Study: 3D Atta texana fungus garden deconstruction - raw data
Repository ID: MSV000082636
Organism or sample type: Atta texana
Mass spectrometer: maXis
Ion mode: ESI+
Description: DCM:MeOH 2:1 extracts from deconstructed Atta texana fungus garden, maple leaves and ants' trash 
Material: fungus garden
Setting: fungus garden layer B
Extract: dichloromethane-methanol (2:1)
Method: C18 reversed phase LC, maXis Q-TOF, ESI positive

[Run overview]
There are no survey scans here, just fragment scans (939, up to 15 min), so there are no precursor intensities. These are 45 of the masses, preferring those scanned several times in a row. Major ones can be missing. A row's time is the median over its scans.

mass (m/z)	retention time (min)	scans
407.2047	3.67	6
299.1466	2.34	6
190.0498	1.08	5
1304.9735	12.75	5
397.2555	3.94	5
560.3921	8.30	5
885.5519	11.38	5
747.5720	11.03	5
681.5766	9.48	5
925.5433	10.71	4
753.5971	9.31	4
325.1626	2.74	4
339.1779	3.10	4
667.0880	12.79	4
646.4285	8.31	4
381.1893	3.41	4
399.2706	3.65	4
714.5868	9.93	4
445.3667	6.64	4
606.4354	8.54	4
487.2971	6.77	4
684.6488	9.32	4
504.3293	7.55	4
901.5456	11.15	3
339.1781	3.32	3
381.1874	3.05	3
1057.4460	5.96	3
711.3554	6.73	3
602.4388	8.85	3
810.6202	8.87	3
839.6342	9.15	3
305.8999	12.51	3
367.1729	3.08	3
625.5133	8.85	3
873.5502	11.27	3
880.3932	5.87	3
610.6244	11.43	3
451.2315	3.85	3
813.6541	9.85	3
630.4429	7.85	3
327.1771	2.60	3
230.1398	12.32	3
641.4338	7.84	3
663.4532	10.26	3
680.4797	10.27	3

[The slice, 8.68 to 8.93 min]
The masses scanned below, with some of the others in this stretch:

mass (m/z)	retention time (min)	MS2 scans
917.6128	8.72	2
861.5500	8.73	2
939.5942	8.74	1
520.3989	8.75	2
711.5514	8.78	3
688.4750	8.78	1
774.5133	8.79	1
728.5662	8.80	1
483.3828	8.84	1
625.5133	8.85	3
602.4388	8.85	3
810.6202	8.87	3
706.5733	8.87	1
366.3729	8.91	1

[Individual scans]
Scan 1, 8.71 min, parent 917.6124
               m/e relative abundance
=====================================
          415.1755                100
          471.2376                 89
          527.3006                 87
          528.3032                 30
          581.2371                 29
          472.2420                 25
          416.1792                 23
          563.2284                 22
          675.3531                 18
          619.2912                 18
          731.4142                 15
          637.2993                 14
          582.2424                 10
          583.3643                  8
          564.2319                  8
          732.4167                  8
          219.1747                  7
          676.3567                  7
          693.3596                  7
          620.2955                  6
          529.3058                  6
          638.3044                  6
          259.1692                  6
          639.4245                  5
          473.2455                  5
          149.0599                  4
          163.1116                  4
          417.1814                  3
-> [M+H]+ of C56H84O10, probably CC(C)(C)c1cc(CCC(=O)OCC(CO)(COC(=O)CCc2cc(C(C)(C)C)c(O)c(C(C)(C)C)c2)COC(=O)CCc2cc(C(C)(C)C)c(O)c(C(C)(C)C)c2)cc(C(C)(C)C)c1O. (p = 0.71).
Chance of each structure for C56H84O10 [M+H]+: 71% CC(C)(C)c1cc(CCC(=O)OCC(CO)(COC(=O)CCc2cc(C(C)(C)C)c(O)c(C(C)(C)C)c2)COC(=O)CCc2cc(C(C)(C)C)c(O)c(C(C)(C)C)c2)cc(C(C)(C)C)c1O; 29% other
Peak formulas, by exact mass: m/z 149.0599 C9H9O2+; m/z 219.1747 C15H23O+; m/z 259.1692 C17H23O2+; m/z 415.1755 C23H27O7+; m/z 471.2376 C27H35O7+; m/z 527.3006 C31H43O7+; m/z 563.2284 C32H35O9+; m/z 581.2371 C32H37O10+; m/z 583.3643 C35H51O7+; m/z 619.2912 C36H43O9+; m/z 637.2993 C36H45O10+; m/z 639.4245 C39H59O7+; m/z 675.3531 C40H51O9+; m/z 693.3596 C40H53O10+; m/z 731.4142 C44H59O9+

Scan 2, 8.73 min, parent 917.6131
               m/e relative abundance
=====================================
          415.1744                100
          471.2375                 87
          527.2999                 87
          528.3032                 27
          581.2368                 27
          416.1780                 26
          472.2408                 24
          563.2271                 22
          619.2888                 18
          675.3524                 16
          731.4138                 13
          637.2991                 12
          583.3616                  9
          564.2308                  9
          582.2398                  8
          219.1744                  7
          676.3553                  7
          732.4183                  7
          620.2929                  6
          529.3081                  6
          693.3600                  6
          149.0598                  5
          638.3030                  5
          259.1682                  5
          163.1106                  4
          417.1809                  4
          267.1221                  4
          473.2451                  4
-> [M+H]+ of C56H84O10; best candidate, uncertain: CC(C)(C)c1cc(CCC(=O)OCC(CO)(COC(=O)CCc2cc(C(C)(C)C)c(O)c(C(C)(C)C)c2)COC(=O)CCc2cc(C(C)(C)C)c(O)c(C(C)(C)C)c2)cc(C(C)(C)C)c1O. This scan alone may not settle the call. (p = 0.68).
Chance of each structure for C56H84O10 [M+H]+: 68% CC(C)(C)c1cc(CCC(=O)OCC(CO)(COC(=O)CCc2cc(C(C)(C)C)c(O)c(C(C)(C)C)c2)COC(=O)CCc2cc(C(C)(C)C)c(O)c(C(C)(C)C)c2)cc(C(C)(C)C)c1O; 32% other
Peak formulas, by exact mass: m/z 149.0598 C9H9O2+; m/z 219.1744 C15H23O+; m/z 259.1682 C17H23O2+; m/z 267.1221 C14H19O5+; m/z 415.1744 C23H27O7+; m/z 471.2375 C27H35O7+; m/z 527.2999 C31H43O7+; m/z 563.2271 C32H35O9+; m/z 581.2368 C32H37O10+; m/z 583.3616 C35H51O7+; m/z 619.2888 C36H43O9+; m/z 637.2991 C36H45O10+; m/z 675.3524 C40H51O9+; m/z 693.3600 C40H53O10+; m/z 731.4138 C44H59O9+

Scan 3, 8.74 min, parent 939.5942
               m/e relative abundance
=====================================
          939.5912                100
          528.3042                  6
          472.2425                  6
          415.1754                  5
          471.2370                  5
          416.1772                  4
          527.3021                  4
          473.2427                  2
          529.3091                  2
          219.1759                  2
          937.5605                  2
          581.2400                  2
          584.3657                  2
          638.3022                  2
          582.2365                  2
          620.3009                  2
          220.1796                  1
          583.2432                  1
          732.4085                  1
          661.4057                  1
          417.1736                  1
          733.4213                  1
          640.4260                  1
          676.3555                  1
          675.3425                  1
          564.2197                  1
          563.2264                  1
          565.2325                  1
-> Appears at about the same time as scan 1, and the two masses fit one molecule, C56H84O10, as [M+H]+ there and [M+Na]+ here. The ion is then C56H84NaO10+.
Chance of each structure for C56H84O10 [M+Na]+: 38% CC(C)(C)c1cc(CCC(=O)OCC(CO)(COC(=O)CCc2cc(C(C)(C)C)c(O)c(C(C)(C)C)c2)COC(=O)CCc2cc(C(C)(C)C)c(O)c(C(C)(C)C)c2)cc(C(C)(C)C)c1O; 62% other
Peak formulas, by exact mass: m/z 415.1754 C23H27O7+; m/z 416.1772 C30H24O2+•; m/z 472.2425 C25H37NaO7+•; m/z 473.2427 C32H34NaO2+; m/z 527.3021 C31H43O7+; m/z 528.3042 C29H45NaO7+•; m/z 581.2400 C32H37O10+; m/z 584.3657 C33H53NaO7+•; m/z 661.4057 C39H58NaO7+; m/z 676.3555 C38H53NaO9+•; m/z 939.5912 precursor

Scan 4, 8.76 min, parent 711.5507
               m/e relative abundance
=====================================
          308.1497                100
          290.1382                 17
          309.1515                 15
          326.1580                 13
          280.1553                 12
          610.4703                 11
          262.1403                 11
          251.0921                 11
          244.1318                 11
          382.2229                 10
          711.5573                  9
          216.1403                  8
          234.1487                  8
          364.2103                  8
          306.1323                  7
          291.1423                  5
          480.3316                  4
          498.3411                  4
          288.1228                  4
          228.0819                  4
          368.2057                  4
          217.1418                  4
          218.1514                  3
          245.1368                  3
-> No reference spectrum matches. Tentative formulas, best first: C40H75N2O8+, score 0.40.

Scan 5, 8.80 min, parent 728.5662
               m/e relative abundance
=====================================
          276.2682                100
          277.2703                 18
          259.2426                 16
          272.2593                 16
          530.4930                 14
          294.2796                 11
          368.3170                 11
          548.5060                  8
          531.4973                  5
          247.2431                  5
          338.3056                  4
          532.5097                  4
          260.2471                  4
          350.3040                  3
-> Lipid HexCer 35:2;O3 (C41H77NO9, [M+H]+); chains and positions are not fixed. (p = 0.96).
Peak formulas, by exact mass: m/z 259.2426 C19H31+; m/z 272.2593 C16H34NO2+; m/z 276.2682 C19H34N+; m/z 294.2796 C19H36NO+; m/z 368.3170 C22H42NO3+; m/z 530.4930 C35H64NO2+; m/z 548.5060 C35H66NO3+

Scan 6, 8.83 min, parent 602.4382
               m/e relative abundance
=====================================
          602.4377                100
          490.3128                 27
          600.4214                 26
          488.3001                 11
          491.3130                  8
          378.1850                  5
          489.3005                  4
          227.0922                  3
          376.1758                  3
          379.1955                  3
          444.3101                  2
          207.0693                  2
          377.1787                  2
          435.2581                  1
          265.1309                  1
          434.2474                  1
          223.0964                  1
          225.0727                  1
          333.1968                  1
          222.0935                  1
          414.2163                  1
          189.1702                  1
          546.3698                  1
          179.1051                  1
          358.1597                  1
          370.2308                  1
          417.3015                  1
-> Tentative composition C34H61NNaO6+. This scan alone may not settle the call.

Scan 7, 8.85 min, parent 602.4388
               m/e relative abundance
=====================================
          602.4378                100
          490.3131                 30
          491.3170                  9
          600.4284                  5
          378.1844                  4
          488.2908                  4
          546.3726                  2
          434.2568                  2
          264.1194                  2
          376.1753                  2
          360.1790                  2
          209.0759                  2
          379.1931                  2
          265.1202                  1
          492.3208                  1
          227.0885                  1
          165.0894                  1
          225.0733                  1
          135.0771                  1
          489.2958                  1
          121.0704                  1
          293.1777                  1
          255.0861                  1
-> Tentative composition C34H61NNaO6+. This scan alone may not settle the call. (p = 0.85).
Peak formulas, by exact mass: m/z 227.0885 C9H16NaO5+; m/z 264.1194 C12H19NNaO4+; m/z 360.1790 C18H27NNaO5+; m/z 490.3131 C26H45NNaO6+; m/z 602.4378 precursor

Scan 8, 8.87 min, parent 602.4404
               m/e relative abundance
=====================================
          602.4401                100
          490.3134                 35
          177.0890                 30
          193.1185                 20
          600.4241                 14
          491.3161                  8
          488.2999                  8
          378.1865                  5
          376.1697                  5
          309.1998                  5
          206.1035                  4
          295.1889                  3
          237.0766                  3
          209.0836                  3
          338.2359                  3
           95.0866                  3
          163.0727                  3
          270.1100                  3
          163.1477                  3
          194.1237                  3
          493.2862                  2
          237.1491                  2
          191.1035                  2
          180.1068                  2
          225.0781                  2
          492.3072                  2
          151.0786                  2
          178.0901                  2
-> Tentative composition C34H61NNaO6+. This scan alone may not settle the call. (p = 0.82).
Peak formulas, by exact mass: m/z 163.0727 C8H12NaO2+; m/z 163.1477 C12H19+; m/z 177.0890 C9H14NaO2+; m/z 191.1035 C10H16NaO2+; m/z 237.0766 C12H13O5+; m/z 237.1491 C14H21O3+; m/z 378.1865 C18H29NNaO6+; m/z 488.2999 C26H43NNaO6+; m/z 490.3134 C26H45NNaO6+; m/z 602.4401 precursor

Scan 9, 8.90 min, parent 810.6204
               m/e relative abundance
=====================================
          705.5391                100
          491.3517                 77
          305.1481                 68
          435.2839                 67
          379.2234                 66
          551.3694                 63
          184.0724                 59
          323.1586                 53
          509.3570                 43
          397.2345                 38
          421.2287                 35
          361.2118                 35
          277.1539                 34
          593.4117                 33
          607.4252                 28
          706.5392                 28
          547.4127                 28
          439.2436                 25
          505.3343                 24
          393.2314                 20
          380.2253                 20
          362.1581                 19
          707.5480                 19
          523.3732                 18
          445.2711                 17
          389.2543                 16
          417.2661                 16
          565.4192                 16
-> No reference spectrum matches. No formula scored well.

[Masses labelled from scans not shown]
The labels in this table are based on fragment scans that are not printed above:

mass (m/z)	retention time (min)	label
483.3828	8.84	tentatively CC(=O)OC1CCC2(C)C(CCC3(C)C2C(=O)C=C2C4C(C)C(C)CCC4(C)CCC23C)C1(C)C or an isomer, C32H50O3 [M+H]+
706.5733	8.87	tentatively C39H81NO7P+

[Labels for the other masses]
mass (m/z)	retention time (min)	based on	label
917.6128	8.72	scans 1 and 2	likely CC(C)(C)c1cc(CCC(=O)OCC(CO)(COC(=O)CCc2cc(C(C)(C)C)c(O)c(C(C)(C)C)c2)COC(=O)CCc2cc(C(C)(C)C)c(O)c(C(C)(C)C)c2)cc(C(C)(C)C)c1O, C56H84O10 [M+H]+, usually a lab contaminant
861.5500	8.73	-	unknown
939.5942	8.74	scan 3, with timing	probably [M+Na]+ of the molecule that gives 917.6128 (C56H84O10), usually a lab contaminant
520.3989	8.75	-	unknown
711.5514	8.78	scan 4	unknown
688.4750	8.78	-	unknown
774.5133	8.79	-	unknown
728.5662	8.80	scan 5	HexCer 35:2;O3, C41H77NO9 [M+H]+
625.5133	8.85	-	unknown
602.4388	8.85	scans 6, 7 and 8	tentatively C34H61NNaO6+
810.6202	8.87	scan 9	unknown
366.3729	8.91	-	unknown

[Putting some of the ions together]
- At 8.72 min, 2 masses probably come from one molecule, likely CC(C)(C)c1cc(CCC(=O)OCC(CO)(COC(=O)CCc2cc(C(C)(C)C)c(O)c(C(C)(C)C)c2)COC(=O)CCc2cc(C(C)(C)C)c(O)c(C(C)(C)C)c2)cc(C(C)(C)C)c1O (C56H84O10), usually a lab contaminant: 917.6128 [M+H]+ and 939.5942 [M+Na]+.